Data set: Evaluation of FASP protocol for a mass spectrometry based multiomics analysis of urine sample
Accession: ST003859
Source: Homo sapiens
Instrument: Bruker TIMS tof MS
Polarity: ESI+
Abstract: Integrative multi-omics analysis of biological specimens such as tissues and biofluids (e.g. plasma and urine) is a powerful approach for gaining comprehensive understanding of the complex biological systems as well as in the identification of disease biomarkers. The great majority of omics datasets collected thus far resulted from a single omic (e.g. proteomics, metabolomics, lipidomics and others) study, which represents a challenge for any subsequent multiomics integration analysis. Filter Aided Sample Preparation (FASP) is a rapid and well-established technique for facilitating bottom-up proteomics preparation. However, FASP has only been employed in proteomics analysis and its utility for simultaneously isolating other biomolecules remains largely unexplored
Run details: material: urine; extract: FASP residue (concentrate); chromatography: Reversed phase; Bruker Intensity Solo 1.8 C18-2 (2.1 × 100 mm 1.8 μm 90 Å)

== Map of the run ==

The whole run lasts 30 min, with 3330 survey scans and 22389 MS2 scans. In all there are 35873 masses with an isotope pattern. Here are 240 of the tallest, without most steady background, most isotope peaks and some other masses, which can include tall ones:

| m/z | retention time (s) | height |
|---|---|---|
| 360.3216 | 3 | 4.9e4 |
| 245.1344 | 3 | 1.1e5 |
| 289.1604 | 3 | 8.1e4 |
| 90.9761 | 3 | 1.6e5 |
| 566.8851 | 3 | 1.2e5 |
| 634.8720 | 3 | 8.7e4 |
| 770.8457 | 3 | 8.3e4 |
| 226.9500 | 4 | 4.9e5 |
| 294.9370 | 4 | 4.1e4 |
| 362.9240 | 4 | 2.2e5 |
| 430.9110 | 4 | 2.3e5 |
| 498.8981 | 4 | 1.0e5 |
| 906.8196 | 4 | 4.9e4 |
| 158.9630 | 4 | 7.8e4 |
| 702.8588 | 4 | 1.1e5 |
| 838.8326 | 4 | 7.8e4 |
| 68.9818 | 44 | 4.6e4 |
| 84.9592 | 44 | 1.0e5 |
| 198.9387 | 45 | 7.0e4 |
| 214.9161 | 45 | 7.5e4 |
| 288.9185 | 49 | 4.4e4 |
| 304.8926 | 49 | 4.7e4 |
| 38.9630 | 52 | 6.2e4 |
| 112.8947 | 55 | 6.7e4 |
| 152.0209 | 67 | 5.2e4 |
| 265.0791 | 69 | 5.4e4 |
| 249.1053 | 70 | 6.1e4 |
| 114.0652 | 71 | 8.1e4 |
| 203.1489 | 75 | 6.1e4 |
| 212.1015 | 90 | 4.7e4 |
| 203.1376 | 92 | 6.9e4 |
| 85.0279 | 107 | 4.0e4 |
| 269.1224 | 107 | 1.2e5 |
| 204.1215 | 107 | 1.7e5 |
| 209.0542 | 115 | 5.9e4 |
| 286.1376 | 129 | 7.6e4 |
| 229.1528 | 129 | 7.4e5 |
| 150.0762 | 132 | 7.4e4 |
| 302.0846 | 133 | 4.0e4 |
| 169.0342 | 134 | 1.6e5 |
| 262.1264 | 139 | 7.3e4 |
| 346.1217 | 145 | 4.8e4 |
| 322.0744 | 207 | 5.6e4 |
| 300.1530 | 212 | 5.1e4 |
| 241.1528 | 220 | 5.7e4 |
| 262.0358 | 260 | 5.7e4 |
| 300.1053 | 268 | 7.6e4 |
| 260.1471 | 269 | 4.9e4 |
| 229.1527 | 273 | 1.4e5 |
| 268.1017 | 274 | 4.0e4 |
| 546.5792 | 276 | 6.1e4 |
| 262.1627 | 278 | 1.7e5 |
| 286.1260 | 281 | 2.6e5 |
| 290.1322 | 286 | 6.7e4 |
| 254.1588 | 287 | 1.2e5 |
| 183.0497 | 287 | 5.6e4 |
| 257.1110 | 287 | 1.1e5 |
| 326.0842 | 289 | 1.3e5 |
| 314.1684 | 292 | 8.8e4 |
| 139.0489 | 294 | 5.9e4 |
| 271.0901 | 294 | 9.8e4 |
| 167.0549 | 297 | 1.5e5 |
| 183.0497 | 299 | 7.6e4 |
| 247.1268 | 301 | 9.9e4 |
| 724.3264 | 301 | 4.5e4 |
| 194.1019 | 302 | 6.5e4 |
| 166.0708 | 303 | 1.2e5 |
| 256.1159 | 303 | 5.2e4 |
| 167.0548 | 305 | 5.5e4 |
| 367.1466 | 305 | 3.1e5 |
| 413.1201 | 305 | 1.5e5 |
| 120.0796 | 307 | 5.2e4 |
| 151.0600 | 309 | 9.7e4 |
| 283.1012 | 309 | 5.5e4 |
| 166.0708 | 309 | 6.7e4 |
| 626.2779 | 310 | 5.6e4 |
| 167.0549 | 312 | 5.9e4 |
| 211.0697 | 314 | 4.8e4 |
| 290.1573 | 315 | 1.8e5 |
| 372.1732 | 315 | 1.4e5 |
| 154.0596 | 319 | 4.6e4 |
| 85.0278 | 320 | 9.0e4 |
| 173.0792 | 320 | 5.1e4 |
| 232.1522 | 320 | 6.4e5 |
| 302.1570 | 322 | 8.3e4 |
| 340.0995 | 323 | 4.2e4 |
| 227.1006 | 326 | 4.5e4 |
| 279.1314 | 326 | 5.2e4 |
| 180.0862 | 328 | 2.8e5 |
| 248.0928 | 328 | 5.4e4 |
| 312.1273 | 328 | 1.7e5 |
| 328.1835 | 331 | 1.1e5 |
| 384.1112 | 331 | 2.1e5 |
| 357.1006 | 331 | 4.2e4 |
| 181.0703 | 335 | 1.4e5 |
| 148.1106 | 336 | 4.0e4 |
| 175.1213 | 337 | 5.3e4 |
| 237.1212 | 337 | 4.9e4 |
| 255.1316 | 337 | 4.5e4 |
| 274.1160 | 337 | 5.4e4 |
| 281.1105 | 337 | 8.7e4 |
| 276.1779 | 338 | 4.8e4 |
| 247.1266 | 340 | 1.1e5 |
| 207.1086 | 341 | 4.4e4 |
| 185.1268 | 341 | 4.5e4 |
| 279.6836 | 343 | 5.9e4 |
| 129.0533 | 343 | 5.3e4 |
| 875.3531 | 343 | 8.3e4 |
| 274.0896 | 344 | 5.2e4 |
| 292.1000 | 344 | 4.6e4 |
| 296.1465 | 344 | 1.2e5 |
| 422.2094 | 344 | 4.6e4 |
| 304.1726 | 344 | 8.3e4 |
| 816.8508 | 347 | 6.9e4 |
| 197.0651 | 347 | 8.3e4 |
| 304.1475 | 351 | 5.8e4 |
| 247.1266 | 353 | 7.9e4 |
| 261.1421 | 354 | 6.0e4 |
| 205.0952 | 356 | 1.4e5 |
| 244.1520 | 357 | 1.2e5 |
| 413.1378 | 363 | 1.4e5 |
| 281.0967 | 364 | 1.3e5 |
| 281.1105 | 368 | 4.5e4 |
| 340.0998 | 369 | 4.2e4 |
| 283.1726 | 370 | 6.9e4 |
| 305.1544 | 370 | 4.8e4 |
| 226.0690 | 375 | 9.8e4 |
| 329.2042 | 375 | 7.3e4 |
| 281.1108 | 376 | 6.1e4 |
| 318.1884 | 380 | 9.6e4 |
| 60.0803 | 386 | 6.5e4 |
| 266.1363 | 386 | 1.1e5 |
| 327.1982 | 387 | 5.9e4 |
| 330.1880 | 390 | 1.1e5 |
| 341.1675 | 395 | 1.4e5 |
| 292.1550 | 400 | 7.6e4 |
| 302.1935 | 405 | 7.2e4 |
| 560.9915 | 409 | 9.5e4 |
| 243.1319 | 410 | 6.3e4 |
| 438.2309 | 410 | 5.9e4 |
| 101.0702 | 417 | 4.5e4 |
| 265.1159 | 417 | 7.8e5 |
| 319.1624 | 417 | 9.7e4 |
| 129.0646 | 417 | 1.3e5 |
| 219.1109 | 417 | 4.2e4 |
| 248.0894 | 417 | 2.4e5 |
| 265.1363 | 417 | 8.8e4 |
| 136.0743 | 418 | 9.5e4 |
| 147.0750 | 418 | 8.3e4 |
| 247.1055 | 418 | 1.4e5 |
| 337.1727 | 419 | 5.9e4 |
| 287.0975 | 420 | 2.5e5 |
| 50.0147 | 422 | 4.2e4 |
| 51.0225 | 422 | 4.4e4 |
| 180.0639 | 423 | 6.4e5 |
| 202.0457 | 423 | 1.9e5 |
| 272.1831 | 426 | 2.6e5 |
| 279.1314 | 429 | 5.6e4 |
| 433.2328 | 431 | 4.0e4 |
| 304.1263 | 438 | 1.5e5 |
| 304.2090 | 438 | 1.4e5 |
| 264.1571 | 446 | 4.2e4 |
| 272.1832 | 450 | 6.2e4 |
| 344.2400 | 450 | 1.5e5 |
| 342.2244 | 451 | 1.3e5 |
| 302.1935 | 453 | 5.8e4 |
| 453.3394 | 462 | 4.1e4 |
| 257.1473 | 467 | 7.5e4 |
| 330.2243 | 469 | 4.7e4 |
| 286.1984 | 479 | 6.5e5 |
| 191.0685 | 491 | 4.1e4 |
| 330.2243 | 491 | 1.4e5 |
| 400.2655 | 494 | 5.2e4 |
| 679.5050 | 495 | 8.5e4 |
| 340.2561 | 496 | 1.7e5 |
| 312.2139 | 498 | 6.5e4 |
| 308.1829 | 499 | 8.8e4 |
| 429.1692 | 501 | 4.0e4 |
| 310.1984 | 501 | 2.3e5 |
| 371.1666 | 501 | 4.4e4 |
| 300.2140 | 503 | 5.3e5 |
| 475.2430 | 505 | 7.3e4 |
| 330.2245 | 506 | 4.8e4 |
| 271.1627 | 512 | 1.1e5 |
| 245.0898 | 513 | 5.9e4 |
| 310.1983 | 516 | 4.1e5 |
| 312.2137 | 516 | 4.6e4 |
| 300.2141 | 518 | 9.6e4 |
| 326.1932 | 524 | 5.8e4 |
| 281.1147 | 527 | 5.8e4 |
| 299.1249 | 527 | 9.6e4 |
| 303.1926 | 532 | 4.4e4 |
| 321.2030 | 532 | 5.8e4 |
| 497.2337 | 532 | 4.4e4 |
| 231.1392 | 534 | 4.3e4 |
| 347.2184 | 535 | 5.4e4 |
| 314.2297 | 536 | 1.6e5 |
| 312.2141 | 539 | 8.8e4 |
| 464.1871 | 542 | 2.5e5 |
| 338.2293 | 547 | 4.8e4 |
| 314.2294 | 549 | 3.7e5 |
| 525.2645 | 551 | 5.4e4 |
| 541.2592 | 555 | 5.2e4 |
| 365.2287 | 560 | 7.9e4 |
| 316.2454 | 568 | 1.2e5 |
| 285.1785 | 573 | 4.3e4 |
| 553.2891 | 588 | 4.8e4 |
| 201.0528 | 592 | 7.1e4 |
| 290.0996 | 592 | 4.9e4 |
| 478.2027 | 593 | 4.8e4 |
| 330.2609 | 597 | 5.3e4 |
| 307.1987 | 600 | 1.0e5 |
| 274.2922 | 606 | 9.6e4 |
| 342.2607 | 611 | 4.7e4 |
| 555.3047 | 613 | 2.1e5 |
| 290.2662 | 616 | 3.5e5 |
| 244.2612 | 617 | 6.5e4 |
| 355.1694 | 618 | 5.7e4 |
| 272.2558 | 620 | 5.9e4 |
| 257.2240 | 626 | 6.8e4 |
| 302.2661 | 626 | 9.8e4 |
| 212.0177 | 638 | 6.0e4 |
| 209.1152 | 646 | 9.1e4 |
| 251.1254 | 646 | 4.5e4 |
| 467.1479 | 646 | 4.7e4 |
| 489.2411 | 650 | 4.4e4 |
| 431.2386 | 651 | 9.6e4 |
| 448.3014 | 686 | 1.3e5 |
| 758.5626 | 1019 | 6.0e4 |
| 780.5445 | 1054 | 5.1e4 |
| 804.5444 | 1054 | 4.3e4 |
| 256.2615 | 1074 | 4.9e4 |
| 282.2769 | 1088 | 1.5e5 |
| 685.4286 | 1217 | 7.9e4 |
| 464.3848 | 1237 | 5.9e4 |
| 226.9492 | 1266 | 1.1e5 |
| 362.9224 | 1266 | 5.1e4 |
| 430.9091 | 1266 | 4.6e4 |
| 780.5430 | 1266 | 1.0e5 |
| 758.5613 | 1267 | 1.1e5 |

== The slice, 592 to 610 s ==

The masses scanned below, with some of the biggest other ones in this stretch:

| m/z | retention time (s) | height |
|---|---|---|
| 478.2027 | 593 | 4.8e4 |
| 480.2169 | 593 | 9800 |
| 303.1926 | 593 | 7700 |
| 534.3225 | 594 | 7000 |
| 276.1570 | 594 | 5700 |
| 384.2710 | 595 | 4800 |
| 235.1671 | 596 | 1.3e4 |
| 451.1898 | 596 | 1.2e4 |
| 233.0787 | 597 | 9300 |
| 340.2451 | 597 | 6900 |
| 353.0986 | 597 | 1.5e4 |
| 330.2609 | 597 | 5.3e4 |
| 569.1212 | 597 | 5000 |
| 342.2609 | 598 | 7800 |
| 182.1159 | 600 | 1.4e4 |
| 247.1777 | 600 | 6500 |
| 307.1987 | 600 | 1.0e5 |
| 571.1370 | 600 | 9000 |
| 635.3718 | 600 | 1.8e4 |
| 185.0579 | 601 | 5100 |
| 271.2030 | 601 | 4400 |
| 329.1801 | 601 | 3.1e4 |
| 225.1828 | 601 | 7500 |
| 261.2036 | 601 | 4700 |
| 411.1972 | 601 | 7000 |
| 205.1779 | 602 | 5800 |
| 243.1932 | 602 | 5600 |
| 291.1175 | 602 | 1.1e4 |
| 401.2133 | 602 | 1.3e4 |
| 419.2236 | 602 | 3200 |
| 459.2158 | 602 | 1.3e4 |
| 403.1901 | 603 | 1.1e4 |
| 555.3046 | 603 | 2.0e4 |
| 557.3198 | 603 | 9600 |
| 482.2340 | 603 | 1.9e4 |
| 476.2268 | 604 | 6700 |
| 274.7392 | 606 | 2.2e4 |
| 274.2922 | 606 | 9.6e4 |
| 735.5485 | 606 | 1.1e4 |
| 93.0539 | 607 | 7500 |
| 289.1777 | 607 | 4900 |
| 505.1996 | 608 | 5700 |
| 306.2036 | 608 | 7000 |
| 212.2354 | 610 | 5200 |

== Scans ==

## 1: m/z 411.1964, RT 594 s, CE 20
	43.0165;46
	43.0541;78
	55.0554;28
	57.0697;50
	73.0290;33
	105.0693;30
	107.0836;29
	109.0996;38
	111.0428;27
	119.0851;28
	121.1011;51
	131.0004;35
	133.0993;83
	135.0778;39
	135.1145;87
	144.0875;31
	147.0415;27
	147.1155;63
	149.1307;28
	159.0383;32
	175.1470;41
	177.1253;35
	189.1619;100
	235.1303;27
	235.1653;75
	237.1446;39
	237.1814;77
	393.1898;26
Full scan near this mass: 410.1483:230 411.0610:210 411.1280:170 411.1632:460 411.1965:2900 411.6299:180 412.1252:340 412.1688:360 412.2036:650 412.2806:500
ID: Ion formula probably C21H31O8+. This scan alone may not settle the call.
Peak formulas, by exact mass: m/z 235.1303 C14H19O3+; m/z 189.1619 C14H21+; m/z 177.1253 C12H17O+; m/z 175.1470 C13H19+; m/z 149.1307 C11H17+; m/z 147.1155 C11H15+; m/z 133.0993 C10H13+; m/z 121.1011 C9H13+; m/z 119.0851 C9H11+; m/z 111.0428 C6H7O2+; m/z 109.0996 C8H13+; m/z 105.0693 C8H9+; m/z 57.0697 C4H9+; m/z 43.0541 C3H7+

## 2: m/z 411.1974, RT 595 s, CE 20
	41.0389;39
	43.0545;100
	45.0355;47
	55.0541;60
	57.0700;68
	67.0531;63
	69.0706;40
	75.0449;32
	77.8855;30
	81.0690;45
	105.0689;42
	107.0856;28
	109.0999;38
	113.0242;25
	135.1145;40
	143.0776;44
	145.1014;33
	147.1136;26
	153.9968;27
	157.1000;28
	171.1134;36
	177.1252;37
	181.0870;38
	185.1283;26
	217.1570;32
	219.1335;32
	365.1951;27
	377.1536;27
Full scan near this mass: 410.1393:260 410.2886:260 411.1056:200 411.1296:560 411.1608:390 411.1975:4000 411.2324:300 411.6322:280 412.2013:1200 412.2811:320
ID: Ion formula C21H31O8+; adduct and structure open.
Peak formulas, by exact mass: m/z 217.1570 C15H21O+; m/z 177.1252 C12H17O+; m/z 157.1000 C12H13+; m/z 109.0999 C8H13+; m/z 107.0856 C8H11+; m/z 105.0689 C8H9+; m/z 81.0690 C6H9+; m/z 67.0531 C5H7+; m/z 57.0700 C4H9+; m/z 55.0541 C4H7+; m/z 43.0545 C3H7+; m/z 41.0389 C3H5+

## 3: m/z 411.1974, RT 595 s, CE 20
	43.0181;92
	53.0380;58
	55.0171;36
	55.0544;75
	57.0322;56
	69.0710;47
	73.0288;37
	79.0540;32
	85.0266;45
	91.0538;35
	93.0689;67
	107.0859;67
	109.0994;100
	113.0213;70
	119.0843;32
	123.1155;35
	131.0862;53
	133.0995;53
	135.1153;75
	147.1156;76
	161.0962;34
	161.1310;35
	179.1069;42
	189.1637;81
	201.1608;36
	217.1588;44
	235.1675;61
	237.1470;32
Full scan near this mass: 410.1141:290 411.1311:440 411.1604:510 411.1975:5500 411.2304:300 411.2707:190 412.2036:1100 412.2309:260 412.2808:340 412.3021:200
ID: Ion formula probably C21H31O8+.
Peak formulas, by exact mass: m/z 237.1470 C14H21O3+; m/z 235.1675 C15H23O2+; m/z 161.1310 C12H17+; m/z 147.1156 C11H15+; m/z 135.1153 C10H15+; m/z 133.0995 C10H13+; m/z 123.1155 C9H15+; m/z 119.0843 C9H11+; m/z 93.0689 C7H9+; m/z 91.0538 C7H7+; m/z 79.0540 C6H7+; m/z 73.0288 C3H5O2+; m/z 57.0322 C3H5O+; m/z 55.0544 C4H7+; m/z 55.0171 C3H3O+; m/z 53.0380 C4H5+; m/z 43.0181 C2H3O+

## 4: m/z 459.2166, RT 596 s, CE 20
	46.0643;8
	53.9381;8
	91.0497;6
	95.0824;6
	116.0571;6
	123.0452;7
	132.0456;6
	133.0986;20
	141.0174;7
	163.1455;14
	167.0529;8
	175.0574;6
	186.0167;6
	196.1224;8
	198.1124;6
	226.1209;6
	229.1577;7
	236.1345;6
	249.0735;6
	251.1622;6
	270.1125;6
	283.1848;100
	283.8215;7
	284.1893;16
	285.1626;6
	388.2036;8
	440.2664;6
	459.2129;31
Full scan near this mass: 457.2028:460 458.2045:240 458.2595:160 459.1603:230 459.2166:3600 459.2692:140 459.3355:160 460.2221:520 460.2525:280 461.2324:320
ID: Low-mass fragments fit 141.0174 C6H5O4+, 46.0643 C2H8N+.

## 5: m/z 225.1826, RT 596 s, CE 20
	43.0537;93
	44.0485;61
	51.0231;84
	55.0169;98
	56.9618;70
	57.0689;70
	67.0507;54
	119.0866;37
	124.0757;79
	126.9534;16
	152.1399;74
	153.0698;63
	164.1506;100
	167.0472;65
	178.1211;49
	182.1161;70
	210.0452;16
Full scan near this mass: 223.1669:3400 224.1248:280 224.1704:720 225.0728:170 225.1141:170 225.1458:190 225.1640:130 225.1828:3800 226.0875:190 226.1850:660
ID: Ion formula probably C14H25O2+. This scan alone may not settle the call. Much of the strong signal is not assigned to this ion.

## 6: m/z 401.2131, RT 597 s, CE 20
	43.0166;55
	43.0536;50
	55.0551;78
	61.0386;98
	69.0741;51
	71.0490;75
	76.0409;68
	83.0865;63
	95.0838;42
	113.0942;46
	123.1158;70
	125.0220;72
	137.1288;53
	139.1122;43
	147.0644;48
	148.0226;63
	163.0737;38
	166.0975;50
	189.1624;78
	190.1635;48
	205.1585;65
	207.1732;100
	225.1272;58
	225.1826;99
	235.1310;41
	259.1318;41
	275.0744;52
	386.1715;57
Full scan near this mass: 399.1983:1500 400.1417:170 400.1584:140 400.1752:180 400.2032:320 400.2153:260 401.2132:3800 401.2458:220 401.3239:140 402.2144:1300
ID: Ion formula probably C20H33O8+.

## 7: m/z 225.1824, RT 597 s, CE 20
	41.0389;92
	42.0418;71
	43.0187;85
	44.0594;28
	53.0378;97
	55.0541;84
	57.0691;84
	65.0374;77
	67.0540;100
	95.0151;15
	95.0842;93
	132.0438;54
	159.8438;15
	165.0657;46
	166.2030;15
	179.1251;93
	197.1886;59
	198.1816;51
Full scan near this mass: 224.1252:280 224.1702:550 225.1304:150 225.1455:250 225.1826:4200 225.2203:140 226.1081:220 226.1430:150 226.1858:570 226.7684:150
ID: Comes out with scan 6, whose fragments include this mass, so it may be a piece broken off in the ion source. From this scan alone: Ion formula probably C14H25O2+.
Peak formulas, by exact mass: m/z 197.1886 C13H25O+; m/z 95.0842 C7H11+; m/z 67.0540 C5H7+; m/z 65.0374 C5H5+; m/z 57.0691 C4H9+; m/z 55.0541 C4H7+; m/z 53.0378 C4H5+; m/z 41.0389 C3H5+

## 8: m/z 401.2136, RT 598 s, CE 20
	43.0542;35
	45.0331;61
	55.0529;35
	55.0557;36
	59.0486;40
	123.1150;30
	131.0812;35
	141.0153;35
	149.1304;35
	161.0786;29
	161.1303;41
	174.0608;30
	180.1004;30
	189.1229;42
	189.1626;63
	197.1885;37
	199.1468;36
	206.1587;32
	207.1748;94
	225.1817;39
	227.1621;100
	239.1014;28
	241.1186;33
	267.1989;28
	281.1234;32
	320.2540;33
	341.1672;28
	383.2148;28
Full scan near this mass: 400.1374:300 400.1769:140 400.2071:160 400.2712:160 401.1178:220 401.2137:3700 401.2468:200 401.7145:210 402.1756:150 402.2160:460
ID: Ion formula probably C20H33O8+.

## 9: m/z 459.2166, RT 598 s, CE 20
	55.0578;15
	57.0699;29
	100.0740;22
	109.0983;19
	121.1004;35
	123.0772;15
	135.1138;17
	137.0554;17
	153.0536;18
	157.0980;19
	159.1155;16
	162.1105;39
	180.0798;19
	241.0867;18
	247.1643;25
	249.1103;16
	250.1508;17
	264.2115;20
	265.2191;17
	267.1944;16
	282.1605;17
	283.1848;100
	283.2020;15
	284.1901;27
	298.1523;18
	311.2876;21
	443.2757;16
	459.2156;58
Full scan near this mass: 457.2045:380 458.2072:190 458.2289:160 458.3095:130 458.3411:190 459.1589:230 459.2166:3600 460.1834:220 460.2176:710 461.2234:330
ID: Mass differences fit C12H20O10 to 135.1138. Low-mass fragments fit 159.1155 C12H15+, 153.0536 C8H9O3+, 121.1004 C9H13+, 57.0699 C4H9+.

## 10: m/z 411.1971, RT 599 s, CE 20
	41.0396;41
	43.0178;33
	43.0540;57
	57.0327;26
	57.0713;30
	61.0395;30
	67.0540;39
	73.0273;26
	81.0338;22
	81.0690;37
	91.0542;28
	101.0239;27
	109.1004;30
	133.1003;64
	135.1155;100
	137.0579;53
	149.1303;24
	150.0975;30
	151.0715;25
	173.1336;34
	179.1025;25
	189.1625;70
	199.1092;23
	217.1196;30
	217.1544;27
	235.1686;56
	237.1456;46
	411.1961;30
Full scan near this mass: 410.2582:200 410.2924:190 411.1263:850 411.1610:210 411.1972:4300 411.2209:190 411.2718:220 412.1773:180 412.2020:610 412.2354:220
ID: Ion formula probably C21H31O8+. This scan alone may not settle the call.

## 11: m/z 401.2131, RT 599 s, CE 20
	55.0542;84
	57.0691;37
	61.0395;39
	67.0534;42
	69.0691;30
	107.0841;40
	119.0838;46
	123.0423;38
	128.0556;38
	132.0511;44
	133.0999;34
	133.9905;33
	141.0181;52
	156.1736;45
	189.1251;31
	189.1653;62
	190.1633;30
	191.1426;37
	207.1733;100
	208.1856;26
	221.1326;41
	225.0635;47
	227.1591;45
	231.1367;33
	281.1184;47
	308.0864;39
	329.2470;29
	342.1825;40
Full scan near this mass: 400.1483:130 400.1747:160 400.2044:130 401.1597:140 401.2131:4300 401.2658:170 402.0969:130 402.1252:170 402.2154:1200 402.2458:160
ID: Ion formula probably C20H33O8+.

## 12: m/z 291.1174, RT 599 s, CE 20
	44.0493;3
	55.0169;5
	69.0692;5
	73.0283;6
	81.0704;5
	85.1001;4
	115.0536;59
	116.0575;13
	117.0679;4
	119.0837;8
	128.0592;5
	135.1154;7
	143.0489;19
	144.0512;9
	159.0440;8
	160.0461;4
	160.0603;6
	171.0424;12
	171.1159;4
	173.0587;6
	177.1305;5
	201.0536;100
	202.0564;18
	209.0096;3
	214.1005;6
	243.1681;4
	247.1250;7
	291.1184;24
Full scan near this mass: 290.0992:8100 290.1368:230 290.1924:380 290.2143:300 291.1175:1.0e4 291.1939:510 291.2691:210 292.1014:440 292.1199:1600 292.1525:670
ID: Ranked ion formulas (unconfirmed): C12H15N6O3+ 0.08. Low-mass fragments fit 160.0603 C7H6N5+, 135.1154 C10H15+, 115.0536 C9H7+, 73.0283 C3H5O2+, 69.0692 C5H9+.

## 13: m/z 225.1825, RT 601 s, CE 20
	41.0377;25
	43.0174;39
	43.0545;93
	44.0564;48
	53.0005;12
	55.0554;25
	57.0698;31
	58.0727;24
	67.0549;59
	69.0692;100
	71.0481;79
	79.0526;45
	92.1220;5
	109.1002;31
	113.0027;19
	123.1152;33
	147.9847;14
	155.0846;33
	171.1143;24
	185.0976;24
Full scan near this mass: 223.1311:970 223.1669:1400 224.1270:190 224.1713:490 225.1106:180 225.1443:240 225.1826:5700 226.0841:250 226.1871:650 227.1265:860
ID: Appears at about the same time as scan 6, which has this ion among its fragments, so it may be a piece broken off in the ion source. From this scan alone: Ion formula C14H25O2+; adduct and structure open.
Peak formulas, by exact mass: m/z 123.1152 C9H15+; m/z 109.1002 C8H13+; m/z 71.0481 C4H7O+; m/z 69.0692 C5H9+; m/z 57.0698 C4H9+; m/z 43.0545 C3H7+; m/z 43.0174 C2H3O+; m/z 41.0377 C3H5+
Possible structures for C14H24O2 [M+H]+ (probability): Linalyl butyrate, C=CC(C)(CCC=C(C)C)OC(=O)CCC: 22%; 9E,11-Dodecadienyl acetate, C=CC=CCCCCCCCCOC(C)=O: 8%; not listed: 70%

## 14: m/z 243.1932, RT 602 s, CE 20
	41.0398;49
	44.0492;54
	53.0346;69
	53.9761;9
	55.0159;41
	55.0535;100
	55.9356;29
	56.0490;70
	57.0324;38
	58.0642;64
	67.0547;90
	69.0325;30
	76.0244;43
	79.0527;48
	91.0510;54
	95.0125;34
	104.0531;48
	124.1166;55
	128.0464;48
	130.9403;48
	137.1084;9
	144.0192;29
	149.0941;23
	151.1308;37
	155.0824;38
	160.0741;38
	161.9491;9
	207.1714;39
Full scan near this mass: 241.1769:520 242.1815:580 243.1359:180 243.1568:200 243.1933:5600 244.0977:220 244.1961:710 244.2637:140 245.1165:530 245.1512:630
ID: Ion formula probably C14H27O3+. Another ion of the same compound would help confirm this. Much of the strong signal is not assigned to this ion.

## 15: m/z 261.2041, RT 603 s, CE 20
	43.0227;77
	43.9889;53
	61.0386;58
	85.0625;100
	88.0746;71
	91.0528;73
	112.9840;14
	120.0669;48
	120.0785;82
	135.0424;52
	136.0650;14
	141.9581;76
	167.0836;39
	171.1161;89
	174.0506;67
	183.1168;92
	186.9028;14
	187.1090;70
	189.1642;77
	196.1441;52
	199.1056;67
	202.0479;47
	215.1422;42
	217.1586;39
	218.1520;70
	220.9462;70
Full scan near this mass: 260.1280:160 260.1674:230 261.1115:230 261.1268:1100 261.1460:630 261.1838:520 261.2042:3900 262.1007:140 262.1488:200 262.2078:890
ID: Unknown.

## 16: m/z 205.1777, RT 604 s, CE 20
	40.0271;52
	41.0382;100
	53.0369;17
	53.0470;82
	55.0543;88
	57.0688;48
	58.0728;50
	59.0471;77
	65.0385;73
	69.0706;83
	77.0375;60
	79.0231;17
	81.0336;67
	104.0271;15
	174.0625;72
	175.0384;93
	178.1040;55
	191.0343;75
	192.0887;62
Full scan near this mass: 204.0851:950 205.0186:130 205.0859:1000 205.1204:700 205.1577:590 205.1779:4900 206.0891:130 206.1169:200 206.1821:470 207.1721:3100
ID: Ion formula probably C11H25O3+. Much of the strong signal is not assigned to this ion.

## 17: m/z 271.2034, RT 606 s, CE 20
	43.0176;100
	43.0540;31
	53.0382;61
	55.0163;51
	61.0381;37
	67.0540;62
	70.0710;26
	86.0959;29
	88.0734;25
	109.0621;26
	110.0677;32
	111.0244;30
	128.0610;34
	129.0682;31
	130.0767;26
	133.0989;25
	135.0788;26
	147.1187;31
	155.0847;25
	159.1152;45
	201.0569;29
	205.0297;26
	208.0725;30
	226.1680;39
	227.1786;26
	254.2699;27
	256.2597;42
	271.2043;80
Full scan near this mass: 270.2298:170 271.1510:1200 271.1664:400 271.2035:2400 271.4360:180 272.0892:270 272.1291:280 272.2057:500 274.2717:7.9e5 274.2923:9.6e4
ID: Low-mass fragments fit 159.1152 C12H15+, 155.0847 C12H11+, 67.0540 C5H7+, 53.0382 C4H5+, 43.0540 C3H7+, 43.0176 C2H3O+.

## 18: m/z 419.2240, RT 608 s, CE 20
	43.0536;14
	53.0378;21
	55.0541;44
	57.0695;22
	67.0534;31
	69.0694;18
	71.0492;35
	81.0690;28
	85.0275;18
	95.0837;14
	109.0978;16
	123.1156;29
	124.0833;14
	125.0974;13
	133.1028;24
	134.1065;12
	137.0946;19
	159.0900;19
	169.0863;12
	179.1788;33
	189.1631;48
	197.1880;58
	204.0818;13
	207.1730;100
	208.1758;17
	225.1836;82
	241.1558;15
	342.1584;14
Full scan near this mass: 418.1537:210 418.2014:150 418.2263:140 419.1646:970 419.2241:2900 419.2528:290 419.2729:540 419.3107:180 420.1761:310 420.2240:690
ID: Ion formula probably C20H35O9+.
Peak formulas, by exact mass: m/z 225.1836 C14H25O2+; m/z 207.1730 C14H23O+; m/z 197.1880 C13H25O+; m/z 189.1631 C14H21+; m/z 179.1788 C13H23+; m/z 137.0946 C9H13O+; m/z 123.1156 C9H15+; m/z 85.0275 C4H5O2+; m/z 81.0690 C6H9+; m/z 71.0492 C4H7O+; m/z 69.0694 C5H9+; m/z 67.0534 C5H7+; m/z 57.0695 C4H9+; m/z 55.0541 C4H7+; m/z 53.0378 C4H5+; m/z 43.0536 C3H7+

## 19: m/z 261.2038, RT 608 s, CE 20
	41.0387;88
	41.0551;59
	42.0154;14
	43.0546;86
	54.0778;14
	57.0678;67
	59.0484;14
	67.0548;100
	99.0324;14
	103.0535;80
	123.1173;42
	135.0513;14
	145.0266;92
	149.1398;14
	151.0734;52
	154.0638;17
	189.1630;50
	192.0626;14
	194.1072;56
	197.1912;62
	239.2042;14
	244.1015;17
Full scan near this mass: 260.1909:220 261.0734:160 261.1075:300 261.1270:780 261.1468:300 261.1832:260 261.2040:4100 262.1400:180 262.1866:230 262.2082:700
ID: Low-mass fragments fit 59.0484 C3H7O+, 41.0387 C3H5+.

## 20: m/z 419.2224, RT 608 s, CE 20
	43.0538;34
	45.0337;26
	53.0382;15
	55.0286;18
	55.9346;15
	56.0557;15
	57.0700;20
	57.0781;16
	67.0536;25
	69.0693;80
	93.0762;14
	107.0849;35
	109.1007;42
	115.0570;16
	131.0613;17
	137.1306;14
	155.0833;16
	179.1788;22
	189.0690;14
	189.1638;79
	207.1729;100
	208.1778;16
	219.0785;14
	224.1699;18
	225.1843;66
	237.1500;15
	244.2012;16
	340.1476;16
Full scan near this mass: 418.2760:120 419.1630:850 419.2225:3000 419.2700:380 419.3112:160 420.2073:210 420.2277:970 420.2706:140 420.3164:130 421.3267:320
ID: Low-mass fragments fit 109.1007 C8H13+, 107.0849 C8H11+, 69.0693 C5H9+, 67.0536 C5H7+, 57.0700 C4H9+, 55.0286 C2H3N2+, 53.0382 C4H5+, 43.0538 C3H7+.

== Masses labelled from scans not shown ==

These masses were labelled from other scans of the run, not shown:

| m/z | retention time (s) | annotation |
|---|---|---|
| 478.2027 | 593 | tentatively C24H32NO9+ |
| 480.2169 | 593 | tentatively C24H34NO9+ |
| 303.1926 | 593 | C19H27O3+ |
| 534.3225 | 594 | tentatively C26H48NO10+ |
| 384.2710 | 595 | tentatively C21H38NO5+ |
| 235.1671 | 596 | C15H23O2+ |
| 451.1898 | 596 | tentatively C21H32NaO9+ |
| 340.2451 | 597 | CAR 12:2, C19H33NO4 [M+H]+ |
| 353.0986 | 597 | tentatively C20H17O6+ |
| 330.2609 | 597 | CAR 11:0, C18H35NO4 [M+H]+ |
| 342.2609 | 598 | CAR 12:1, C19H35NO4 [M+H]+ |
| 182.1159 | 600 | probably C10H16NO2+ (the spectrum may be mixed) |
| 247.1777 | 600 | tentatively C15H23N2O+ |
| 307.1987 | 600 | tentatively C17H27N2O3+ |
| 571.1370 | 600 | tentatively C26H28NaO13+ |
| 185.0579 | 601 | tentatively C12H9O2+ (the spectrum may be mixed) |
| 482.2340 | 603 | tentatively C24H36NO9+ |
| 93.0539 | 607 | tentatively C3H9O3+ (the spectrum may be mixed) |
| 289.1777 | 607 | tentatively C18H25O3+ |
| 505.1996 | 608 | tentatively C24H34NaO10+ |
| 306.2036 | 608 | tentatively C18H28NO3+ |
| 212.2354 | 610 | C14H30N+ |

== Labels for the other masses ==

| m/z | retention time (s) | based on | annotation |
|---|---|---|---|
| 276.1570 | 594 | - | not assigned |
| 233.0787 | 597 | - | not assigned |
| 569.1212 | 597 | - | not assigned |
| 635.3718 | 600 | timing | probably [2M+Na]+ of the molecule that gives 307.1987 (tentatively C17H26N2O3) |
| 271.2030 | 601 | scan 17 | not assigned |
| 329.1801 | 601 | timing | probably [M+Na]+ of the molecule that gives 307.1987 (tentatively C17H26N2O3) |
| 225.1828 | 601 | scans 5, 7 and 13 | tentatively C14H25O2+ (the spectrum may be mixed) |
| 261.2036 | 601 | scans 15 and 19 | not assigned |
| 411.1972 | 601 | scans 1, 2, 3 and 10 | tentatively C21H31O8+ |
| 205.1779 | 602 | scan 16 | tentatively C11H25O3+ (the spectrum may be mixed) |
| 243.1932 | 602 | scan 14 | tentatively C14H27O3+ (the spectrum may be mixed) |
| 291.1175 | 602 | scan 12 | not assigned |
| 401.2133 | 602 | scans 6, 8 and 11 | tentatively C20H33O8+ |
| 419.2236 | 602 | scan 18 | tentatively C20H35O9+ |
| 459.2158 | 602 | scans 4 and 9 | not assigned |
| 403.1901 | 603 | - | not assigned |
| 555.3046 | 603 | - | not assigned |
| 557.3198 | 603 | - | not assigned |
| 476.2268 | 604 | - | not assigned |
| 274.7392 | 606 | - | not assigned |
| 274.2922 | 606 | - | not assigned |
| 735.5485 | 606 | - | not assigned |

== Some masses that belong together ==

- At 600 s, 3 masses probably come from one molecule, C17H26N2O3: 307.1987 [M+H]+, 329.1801 [M+Na]+ and 635.3718 [2M+Na]+.